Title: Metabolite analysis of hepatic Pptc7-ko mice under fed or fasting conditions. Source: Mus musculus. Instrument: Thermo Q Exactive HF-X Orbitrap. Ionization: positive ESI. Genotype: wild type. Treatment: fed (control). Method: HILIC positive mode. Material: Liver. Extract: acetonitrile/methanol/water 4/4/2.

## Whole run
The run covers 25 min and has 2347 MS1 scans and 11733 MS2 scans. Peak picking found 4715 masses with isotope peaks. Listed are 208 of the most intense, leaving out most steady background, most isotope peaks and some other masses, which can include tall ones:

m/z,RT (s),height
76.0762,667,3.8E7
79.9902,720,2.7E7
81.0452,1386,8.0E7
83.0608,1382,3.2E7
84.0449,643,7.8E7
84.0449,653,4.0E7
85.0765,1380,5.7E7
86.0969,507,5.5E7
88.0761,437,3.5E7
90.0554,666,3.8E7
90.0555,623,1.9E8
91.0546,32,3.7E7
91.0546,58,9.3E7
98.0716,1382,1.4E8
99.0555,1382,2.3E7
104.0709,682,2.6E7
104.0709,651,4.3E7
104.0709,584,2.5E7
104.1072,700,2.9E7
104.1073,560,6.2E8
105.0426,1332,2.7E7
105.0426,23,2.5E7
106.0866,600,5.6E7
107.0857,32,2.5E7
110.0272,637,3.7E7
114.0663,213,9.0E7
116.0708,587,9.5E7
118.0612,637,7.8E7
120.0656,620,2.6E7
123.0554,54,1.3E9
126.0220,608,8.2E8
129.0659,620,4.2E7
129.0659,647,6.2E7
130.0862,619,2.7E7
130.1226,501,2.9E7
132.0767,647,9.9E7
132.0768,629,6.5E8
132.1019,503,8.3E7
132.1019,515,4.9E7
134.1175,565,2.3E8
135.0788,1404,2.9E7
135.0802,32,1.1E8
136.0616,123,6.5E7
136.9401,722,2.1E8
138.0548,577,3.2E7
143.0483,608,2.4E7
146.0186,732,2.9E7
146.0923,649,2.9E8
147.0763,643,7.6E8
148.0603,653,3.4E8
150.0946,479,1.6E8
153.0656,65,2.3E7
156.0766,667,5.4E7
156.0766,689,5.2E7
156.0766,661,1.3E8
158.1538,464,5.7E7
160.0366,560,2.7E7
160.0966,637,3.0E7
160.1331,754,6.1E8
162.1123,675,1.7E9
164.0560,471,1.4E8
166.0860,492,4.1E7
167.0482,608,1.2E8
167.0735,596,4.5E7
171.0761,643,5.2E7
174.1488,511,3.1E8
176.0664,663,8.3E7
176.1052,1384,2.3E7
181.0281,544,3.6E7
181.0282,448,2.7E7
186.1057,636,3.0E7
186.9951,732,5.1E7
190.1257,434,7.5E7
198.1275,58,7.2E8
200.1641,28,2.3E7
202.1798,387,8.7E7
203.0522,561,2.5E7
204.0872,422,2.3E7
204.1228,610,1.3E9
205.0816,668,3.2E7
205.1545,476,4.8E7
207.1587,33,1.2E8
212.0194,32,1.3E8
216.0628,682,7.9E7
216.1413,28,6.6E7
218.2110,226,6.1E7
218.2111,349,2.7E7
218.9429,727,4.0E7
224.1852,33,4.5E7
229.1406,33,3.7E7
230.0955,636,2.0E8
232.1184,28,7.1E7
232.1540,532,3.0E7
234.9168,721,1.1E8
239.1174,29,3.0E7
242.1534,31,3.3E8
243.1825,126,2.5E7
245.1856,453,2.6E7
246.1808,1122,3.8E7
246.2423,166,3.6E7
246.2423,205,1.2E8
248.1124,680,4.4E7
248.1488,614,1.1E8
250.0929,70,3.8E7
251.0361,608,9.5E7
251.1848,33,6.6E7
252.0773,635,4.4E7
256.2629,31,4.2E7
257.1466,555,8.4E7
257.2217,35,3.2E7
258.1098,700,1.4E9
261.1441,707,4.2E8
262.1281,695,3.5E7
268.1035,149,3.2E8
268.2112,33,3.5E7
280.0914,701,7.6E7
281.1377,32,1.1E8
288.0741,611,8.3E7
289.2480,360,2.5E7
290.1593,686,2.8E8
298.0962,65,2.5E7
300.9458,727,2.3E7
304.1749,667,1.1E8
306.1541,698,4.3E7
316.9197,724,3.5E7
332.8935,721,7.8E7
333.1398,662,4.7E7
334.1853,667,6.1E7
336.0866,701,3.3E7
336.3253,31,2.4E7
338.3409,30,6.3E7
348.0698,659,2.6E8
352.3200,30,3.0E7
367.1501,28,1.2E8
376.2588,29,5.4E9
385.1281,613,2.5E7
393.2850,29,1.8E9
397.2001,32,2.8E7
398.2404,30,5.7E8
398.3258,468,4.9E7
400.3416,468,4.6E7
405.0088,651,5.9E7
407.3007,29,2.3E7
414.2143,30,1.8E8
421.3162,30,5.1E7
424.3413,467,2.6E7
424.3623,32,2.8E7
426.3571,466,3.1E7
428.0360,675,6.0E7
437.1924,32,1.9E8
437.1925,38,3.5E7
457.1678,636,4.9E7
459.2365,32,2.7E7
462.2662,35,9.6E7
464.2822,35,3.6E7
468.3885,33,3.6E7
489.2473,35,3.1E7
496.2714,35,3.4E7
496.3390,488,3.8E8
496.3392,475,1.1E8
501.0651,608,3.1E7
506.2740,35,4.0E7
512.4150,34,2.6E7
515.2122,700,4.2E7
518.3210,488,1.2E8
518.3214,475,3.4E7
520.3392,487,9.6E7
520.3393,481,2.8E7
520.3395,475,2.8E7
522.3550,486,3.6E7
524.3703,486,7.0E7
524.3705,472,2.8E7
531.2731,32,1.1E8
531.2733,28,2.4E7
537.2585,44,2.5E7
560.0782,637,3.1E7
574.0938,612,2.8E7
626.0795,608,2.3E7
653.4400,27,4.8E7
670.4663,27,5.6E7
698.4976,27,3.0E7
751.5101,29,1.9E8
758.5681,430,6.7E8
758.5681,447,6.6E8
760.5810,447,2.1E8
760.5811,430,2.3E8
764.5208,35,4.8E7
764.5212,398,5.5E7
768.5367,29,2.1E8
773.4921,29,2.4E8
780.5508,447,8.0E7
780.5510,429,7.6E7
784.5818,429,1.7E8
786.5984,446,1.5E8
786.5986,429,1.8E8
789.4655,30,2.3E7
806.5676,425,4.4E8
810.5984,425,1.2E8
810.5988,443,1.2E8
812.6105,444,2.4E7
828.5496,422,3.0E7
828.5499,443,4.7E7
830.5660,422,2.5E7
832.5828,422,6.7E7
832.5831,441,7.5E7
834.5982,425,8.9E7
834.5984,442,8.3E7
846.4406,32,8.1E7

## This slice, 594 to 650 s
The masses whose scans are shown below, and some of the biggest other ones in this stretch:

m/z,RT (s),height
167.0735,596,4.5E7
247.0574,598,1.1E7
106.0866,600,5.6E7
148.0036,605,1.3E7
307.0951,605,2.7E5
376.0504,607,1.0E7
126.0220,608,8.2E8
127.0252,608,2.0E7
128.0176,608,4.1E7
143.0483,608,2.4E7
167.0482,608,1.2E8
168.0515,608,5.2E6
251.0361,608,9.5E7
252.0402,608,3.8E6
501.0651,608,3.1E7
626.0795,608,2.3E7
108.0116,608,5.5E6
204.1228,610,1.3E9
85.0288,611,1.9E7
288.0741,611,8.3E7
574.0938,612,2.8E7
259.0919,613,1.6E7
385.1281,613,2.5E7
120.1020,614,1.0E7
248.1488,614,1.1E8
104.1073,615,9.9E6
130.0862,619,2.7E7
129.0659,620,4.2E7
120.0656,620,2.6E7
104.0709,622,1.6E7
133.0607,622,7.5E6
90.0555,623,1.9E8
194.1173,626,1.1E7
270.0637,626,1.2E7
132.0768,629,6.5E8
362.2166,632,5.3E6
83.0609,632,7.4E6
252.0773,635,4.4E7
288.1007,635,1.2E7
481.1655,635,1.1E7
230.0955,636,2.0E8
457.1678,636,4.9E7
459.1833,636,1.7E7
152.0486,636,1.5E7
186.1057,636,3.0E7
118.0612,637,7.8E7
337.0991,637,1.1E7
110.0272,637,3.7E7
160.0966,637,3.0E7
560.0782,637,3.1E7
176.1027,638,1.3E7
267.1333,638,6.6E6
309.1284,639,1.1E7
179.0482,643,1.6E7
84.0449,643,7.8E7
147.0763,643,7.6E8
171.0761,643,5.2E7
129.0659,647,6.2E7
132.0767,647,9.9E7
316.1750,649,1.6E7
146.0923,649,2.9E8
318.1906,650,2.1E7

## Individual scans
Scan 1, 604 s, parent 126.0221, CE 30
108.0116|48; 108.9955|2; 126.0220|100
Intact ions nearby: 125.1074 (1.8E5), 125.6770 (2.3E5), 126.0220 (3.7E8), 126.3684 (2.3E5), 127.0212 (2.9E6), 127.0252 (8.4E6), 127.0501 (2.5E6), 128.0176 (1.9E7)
[M+H]+ of C2H7NO3S; probably Taurine, NCCS(=O)(=O)O or a near isomer. Estimated probability 0.83. Likely class: Organic sulfonic acids and derivatives.
Annotated peaks:
- 108.0116 C2H6NO2S+
- 108.9955 C2H5O3S+
- 126.0220 precursor
Ranked candidates for C2H7NO3S [M+H]+:
- Taurine, NCCS(=O)(=O)O 47%
- something else 53%

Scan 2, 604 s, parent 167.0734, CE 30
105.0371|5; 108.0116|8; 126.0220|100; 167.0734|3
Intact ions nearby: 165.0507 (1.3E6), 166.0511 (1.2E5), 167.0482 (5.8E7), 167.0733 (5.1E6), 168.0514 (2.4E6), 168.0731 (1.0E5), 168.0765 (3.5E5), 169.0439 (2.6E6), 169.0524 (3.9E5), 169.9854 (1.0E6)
Composition C6H15O3S+; not identified further. A better scan would help confirm this. Some main peaks are unassigned, so the spectrum may be mixed. The spectrum may be mixed.

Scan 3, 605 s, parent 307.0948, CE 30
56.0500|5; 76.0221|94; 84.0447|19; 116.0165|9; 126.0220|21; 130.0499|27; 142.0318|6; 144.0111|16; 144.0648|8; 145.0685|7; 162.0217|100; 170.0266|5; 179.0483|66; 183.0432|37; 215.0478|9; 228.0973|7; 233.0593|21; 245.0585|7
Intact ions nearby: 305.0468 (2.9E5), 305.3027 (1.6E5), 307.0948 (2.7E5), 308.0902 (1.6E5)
Low-mass fragments fit 130.0499 C5H8NO3+, 84.0447 C4H6NO+. No confident formula. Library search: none.

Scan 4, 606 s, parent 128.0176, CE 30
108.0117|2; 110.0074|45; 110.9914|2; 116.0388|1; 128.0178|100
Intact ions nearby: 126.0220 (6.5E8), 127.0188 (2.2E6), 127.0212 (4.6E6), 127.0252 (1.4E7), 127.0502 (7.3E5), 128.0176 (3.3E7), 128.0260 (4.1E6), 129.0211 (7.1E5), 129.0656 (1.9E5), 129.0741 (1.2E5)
Ion formula probably C2H7FNO2S+. Estimated probability 0.58.
Annotated peaks:
- 108.0117 C2H6NO2S+
- 110.0074 C2H5FNOS+
- 110.9914 C2H4FO2S+
- 128.0178 precursor
Ranked candidates for C2H6FNO2S [M+H]+:
- 2-aminoethanesulfonyl fluoride, NCCS(=O)(=O)F 33%
- something else 67%

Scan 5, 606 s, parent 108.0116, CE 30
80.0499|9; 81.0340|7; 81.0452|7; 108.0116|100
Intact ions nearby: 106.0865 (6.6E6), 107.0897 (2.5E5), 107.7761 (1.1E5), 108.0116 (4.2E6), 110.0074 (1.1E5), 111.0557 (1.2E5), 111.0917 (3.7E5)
Comes out with scan 1, whose fragments include this mass, so it may be a piece broken off in the ion source. From this scan alone: Ion formula probably C2H6NO2S+. Another ion of the same compound would help confirm this.

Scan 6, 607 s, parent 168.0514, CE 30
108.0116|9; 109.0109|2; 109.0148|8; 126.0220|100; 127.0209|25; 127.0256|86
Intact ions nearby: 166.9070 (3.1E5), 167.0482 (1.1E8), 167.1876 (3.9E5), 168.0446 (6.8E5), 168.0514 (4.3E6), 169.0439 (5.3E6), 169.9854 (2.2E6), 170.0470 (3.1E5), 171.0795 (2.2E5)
Composition C4H11N2O3S+; not identified further. What was isolated is the M+1 isotope of that ion.

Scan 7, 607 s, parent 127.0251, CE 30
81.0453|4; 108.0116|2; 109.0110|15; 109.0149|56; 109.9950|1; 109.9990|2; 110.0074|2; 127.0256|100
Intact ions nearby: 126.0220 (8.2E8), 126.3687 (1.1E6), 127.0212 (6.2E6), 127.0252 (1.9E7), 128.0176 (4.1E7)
Composition C2H8NO3S+; not identified further. What was isolated is the M+1 isotope of that ion.

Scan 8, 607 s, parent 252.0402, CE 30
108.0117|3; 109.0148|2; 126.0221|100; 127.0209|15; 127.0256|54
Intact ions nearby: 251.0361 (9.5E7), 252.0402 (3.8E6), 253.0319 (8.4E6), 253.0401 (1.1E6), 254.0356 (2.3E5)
Ion formula probably C4H15N2O6S2+. What was isolated is the M+1 isotope of that ion. Estimated probability 0.57.

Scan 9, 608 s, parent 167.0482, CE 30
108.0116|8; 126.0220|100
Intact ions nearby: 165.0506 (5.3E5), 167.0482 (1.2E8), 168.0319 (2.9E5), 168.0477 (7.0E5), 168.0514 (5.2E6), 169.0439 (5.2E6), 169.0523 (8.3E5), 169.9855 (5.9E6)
Composition C4H11N2O3S+; not identified further. Estimated probability 0.99. Likely class: Organic sulfonic acids and derivatives.
Annotated peaks:
- 108.0116 C2H6NO2S+
- 126.0220 C2H8NO3S+

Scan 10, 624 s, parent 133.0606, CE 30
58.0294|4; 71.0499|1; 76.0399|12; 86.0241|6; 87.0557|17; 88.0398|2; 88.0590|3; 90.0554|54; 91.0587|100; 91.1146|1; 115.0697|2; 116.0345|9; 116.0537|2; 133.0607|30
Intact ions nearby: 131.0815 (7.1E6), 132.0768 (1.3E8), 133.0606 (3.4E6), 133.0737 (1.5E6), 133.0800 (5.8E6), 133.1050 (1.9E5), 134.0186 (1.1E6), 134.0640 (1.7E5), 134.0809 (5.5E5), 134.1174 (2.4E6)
Composition C4H9N2O3+; not identified further. The spectrum may be mixed.

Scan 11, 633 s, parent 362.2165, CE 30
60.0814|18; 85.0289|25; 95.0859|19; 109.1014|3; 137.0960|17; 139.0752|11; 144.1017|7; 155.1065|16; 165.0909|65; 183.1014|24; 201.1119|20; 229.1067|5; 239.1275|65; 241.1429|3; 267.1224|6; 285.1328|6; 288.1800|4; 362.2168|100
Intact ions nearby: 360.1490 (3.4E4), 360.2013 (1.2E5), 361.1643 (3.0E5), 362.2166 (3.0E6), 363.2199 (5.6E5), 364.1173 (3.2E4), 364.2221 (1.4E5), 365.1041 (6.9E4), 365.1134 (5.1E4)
Composition C17H32NO7+; not identified further. Estimated probability 0.99. Likely class: Fatty Acyls.
Annotated peaks:
- 60.0814 C3H10N+
- 85.0289 C4H5O2+
- 95.0859 C7H11+
- 109.1014 C8H13+
- 137.0960 C9H13O+
- 139.0752 C8H11O2+
- 144.1017 C7H14NO2+
- 155.1065 C9H15O2+
- 165.0909 C10H13O2+
- 183.1014 C10H15O3+
- 201.1119 C10H17O4+
- 229.1067 C11H17O5+
- 241.1429 C13H21O4+
- 267.1224 C14H19O5+
- 285.1328 C14H21O6+
- 288.1800 C14H26NO5+
- 362.2168 precursor

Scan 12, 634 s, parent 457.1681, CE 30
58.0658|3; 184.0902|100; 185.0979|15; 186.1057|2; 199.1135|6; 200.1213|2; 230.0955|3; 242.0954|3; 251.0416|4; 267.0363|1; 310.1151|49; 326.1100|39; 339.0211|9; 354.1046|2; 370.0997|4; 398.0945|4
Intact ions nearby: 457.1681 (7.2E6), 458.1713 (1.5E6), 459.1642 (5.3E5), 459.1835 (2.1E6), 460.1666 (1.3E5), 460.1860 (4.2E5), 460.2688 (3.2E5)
No confident formula. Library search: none.

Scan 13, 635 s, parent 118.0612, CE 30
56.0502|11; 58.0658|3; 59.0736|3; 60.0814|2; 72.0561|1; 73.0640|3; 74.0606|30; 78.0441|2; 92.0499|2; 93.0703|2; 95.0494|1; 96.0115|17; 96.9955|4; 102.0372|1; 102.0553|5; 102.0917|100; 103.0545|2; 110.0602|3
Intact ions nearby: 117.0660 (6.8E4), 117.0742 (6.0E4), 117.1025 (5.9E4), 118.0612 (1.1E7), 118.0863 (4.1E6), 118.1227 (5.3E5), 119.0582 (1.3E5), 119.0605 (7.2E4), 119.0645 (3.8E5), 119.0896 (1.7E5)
Ion formula probably C3H8N3O2+. Some main peaks are unassigned, so the spectrum may be mixed.

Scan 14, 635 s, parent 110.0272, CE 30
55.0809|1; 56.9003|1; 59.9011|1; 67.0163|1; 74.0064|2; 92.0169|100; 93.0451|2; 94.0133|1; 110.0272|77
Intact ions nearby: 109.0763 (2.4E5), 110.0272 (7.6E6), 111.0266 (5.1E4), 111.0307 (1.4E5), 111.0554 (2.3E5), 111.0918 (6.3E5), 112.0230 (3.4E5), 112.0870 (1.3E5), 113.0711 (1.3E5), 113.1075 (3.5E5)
Likely Hypotaurine, NCCS(=O)O (C2H7NO2S, [M+H]+). Estimated probability 0.77.
Annotated peaks:
- 92.0169 C2H6NOS+
- 110.0272 precursor
Ranked candidates for C2H7NO2S [M+H]+:
- Hypotaurine, NCCS(=O)O 77%
- something else 23%

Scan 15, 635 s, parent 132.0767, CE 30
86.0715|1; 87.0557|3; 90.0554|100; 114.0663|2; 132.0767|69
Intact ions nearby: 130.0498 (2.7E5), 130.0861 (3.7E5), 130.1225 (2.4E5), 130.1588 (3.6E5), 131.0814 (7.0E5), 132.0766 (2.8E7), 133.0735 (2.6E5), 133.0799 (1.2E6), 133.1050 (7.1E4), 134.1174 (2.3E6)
Tentatively Creatine, CN(CC(=O)O)C(=N)N or a related isomer (C4H9N3O2, [M+H]+). Estimated probability 0.54. Likely class: Carboxylic acids and derivatives.
Annotated peaks:
- 90.0554 C3H8NO2+
- 132.0767 precursor
Ranked candidates for C4H9N3O2 [M+H]+:
- Creatine, CN(CC(=O)O)C(=N)N 43%
- something else 57%

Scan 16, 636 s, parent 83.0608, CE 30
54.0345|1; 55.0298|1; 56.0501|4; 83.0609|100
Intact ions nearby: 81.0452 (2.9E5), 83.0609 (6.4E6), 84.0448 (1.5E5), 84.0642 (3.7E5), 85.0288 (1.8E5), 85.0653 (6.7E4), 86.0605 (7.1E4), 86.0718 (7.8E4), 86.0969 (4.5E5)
Ion formula probably C4H7N2+. Estimated probability 0.83. Likely class: Azoles.
Annotated peaks:
- 54.0345 C3H4N+
- 55.0298 C2H3N2+
- 56.0501 C3H6N+
- 83.0609 precursor
Ranked candidates for C4H6N2 [M+H]+:
- Fomepizole, Cc1cn[nH]c1 32%
- 4-methylimidazole, Cc1cnc[nH]1 12%
- 1-Methylimidazole, Cn1ccnc1 4%
- 2-Methylimidazole, Cc1ncc[nH]1 4%
- something else 48%

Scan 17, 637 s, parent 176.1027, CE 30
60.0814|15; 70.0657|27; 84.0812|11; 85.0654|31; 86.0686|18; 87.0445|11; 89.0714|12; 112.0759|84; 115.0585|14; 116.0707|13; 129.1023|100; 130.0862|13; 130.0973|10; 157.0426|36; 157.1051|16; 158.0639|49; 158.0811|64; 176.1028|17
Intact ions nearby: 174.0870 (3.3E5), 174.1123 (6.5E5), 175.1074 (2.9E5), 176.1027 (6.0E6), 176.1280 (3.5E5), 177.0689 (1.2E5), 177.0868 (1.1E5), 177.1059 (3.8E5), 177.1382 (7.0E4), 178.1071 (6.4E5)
Ion C6H14N3O3+, likely [M+H]+ of C6H13N3O3; structure open.

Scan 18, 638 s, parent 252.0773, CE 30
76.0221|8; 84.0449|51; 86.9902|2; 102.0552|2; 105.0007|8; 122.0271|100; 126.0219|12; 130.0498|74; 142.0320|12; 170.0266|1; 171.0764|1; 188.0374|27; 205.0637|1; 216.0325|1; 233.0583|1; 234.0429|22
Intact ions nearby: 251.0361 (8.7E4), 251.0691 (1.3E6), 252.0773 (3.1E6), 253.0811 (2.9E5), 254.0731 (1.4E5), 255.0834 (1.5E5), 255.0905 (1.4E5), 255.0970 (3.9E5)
Likely Ergothioneine, C[N+](C)(C)C(Cc1cnc([S-])[nH]1)C(=O)O (C9H15N3O2S, [M+Na]+). Estimated probability 0.72. Likely class: Carboxylic acids and derivatives. Another ion of the same compound would help confirm this.
Annotated peaks:
- 76.0221 C2H6NS+
- 84.0449 C4H6NO+
- 105.0007 C3H5O2S+
- 122.0271 C3H8NO2S+
- 130.0498 C6H7N2Na+•
- 142.0320 C6H8NOS+

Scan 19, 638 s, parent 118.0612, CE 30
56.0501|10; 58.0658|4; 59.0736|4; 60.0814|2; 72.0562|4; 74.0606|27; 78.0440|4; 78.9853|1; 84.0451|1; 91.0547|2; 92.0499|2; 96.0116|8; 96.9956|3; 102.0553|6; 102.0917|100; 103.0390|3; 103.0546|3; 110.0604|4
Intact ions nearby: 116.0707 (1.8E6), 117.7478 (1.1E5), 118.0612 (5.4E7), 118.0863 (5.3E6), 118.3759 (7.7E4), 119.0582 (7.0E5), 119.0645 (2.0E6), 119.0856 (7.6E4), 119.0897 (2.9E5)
Ion formula probably C3H8N3O2+. Some main peaks are unassigned, so the spectrum may be mixed.

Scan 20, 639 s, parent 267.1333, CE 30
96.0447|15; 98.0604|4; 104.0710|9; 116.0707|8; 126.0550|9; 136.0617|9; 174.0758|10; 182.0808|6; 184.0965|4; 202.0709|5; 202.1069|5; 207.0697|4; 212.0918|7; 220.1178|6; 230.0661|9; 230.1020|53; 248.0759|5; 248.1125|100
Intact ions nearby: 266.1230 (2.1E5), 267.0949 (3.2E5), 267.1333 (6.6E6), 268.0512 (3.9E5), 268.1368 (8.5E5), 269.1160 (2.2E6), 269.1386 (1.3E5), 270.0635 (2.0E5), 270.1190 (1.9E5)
Composition C13H19N2O4+; not identified further. A better scan would help confirm this. Some main peaks are unassigned, so the spectrum may be mixed.

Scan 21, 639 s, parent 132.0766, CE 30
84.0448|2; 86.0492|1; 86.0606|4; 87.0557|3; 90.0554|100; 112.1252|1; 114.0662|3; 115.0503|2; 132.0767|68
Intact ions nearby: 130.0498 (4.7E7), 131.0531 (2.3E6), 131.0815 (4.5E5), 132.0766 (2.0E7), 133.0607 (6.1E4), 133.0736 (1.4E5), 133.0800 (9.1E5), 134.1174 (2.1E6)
Tentatively Creatine, CN(CC(=O)O)C(=N)N or a related isomer (C4H9N3O2, [M+H]+). Estimated probability 0.53. Likely class: Carboxylic acids and derivatives.
Annotated peaks:
- 90.0554 C3H8NO2+
- 132.0767 precursor
Ranked candidates for C4H9N3O2 [M+H]+:
- Creatine, CN(CC(=O)O)C(=N)N 42%
- something else 58%

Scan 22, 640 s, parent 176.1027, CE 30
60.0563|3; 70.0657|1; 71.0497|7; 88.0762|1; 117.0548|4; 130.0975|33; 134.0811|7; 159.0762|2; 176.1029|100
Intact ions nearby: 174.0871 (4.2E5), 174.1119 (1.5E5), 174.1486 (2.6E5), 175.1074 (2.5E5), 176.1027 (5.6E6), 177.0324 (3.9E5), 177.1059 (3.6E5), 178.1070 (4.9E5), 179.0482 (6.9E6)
Tentatively 5-Guanidino-2-hydroxypentanoic acid, N=C(N)NCCCC(O)C(=O)O (C6H13N3O3, [M+H]+). Estimated probability 0.61.
Annotated peaks:
- 71.0497 C4H7O+
- 117.0548 C5H9O3+
- 130.0975 C5H12N3O+
- 134.0811 C5H12NO3+
- 159.0762 C6H11N2O3+
- 176.1029 precursor
Ranked candidates for C6H13N3O3 [M+H]+:
- 5-Guanidino-2-hydroxypentanoic acid, N=C(N)NCCCC(O)C(=O)O 61%
- something else 39%

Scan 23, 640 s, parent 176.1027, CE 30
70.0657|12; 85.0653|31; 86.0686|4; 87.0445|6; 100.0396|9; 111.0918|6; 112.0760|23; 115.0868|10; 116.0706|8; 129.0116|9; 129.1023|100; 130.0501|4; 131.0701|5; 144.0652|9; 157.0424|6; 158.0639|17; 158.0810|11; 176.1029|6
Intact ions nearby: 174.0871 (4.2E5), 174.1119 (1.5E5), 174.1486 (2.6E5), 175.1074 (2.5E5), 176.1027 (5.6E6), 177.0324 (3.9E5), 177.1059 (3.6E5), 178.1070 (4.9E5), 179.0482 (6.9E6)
Ion C6H14N3O3+, likely [M+H]+ of C6H13N3O3; structure open.

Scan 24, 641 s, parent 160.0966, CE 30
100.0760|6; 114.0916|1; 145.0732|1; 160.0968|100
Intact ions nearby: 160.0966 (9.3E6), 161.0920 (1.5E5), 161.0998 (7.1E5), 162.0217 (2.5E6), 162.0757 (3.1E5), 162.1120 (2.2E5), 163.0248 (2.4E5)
Ion C7H14NO3+, likely [M+H]+ of C7H13NO3; structure open. Estimated probability 0.83.
Annotated peaks:
- 100.0760 C5H10NO+
- 114.0916 C6H12NO+
- 160.0968 precursor

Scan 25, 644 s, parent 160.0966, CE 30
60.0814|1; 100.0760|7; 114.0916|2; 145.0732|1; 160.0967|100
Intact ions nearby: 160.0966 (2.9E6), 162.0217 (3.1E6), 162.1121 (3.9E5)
Ion C7H14NO3+, likely [M+H]+ of C7H13NO3; structure open. Estimated probability 0.83.
Annotated peaks:
- 60.0814 C3H10N+
- 100.0760 C5H10NO+
- 114.0916 C6H12NO+
- 160.0967 precursor

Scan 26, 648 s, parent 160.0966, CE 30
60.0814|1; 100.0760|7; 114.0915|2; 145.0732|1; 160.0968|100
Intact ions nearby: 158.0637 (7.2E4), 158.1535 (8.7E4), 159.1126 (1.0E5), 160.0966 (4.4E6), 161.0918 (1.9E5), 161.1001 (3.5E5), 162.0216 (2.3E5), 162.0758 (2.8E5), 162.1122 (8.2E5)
Ion C7H14NO3+, likely [M+H]+ of C7H13NO3; structure open. Estimated probability 0.83.
Annotated peaks:
- 60.0814 C3H10N+
- 100.0760 C5H10NO+
- 114.0915 C6H12NO+
- 160.0968 precursor

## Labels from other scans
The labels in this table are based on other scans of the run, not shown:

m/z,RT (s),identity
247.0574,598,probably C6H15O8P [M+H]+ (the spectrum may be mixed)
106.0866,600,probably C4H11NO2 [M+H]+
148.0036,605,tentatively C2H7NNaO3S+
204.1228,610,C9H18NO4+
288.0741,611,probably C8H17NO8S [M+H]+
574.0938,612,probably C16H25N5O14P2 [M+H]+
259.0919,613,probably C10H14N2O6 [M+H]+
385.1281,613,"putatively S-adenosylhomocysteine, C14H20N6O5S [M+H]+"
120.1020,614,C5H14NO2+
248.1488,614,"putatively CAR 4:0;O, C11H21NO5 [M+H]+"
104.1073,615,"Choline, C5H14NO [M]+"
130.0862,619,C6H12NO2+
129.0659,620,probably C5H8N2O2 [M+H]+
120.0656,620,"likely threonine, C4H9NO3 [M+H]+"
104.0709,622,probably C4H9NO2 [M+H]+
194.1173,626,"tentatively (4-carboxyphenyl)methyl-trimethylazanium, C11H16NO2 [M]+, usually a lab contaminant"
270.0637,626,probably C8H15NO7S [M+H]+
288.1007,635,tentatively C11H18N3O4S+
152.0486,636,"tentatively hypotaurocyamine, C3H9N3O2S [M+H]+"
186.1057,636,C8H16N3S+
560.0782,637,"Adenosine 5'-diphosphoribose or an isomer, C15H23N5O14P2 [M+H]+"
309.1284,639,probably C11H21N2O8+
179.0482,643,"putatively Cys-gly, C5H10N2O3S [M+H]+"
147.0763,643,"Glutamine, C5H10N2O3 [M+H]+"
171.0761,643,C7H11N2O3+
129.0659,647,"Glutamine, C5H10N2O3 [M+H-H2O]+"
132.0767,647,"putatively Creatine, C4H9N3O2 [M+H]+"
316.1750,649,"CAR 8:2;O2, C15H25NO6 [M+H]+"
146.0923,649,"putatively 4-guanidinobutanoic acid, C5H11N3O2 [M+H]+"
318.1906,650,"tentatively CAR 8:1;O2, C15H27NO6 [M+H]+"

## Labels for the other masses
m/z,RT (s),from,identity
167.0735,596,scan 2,probably C6H15O3S+ (the spectrum may be mixed)
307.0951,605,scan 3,unknown
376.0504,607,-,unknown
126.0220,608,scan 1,"likely Taurine or an isomer, C2H7NO3S [M+H]+"
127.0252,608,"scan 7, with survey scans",probably an isotope peak of 126.0220
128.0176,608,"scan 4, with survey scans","probably an isotope peak of 126.0220, and not the ion that its scan alone suggests"
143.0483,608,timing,probably [M+NH4]+ of the molecule that gives 126.0220 (likely Taurine or an isomer)
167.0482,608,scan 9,C4H11N2O3S+
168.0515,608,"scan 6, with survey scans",probably an isotope peak of 167.0482
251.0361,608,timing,probably [2M+H]+ of the molecule that gives 126.0220 (likely Taurine or an isomer)
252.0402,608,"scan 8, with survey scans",probably an isotope peak of 251.0361
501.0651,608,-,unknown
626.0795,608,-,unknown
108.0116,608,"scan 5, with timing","C2H6NO2S+, probably an in-source fragment of the molecule that gives 126.0220 (likely Taurine or an isomer)"
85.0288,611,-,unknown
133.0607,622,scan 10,probably C4H9N2O3+ (the spectrum may be mixed)
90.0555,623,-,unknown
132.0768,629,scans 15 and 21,"tentatively Creatine or an isomer, C4H9N3O2 [M+H]+"
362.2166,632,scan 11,C17H32NO7+
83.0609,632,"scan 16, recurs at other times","tentatively C4H7N2+ (perhaps background, or a peak's tail)"
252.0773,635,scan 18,"likely Ergothioneine, C9H15N3O2S [M+Na]+"
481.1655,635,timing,probably [2M+Na]+ of the molecule that gives 252.0773 (likely Ergothioneine)
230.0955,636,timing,probably [M+H]+ of the molecule that gives 252.0773 (likely Ergothioneine)
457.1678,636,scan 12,unknown
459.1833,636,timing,probably [2M+H]+ of the molecule that gives 252.0773 (likely Ergothioneine)
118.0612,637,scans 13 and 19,tentatively C3H8N3O2+ (the spectrum may be mixed)
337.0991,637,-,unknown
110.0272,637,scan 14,"likely Hypotaurine, C2H7NO2S [M+H]+"
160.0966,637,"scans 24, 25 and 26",probably C7H13NO3 [M+H]+
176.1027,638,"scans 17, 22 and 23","tentatively 5-Guanidino-2-hydroxypentanoic acid, C6H13N3O3 [M+H]+"
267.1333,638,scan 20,probably C13H19N2O4+ (the spectrum may be mixed)
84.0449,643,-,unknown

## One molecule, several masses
- At 608 s, 4 masses probably come from one molecule, likely Taurine or an isomer (C2H7NO3S): 126.0220 [M+H]+, 143.0483 [M+NH4]+, 251.0361 [2M+H]+ and 108.0116 fragment.
- At 635 s, 4 masses probably come from one molecule, likely Ergothioneine (C9H15N3O2S): 252.0773 [M+Na]+, 230.0955 [M+H]+, 459.1833 [2M+H]+ and 481.1655 [2M+Na]+.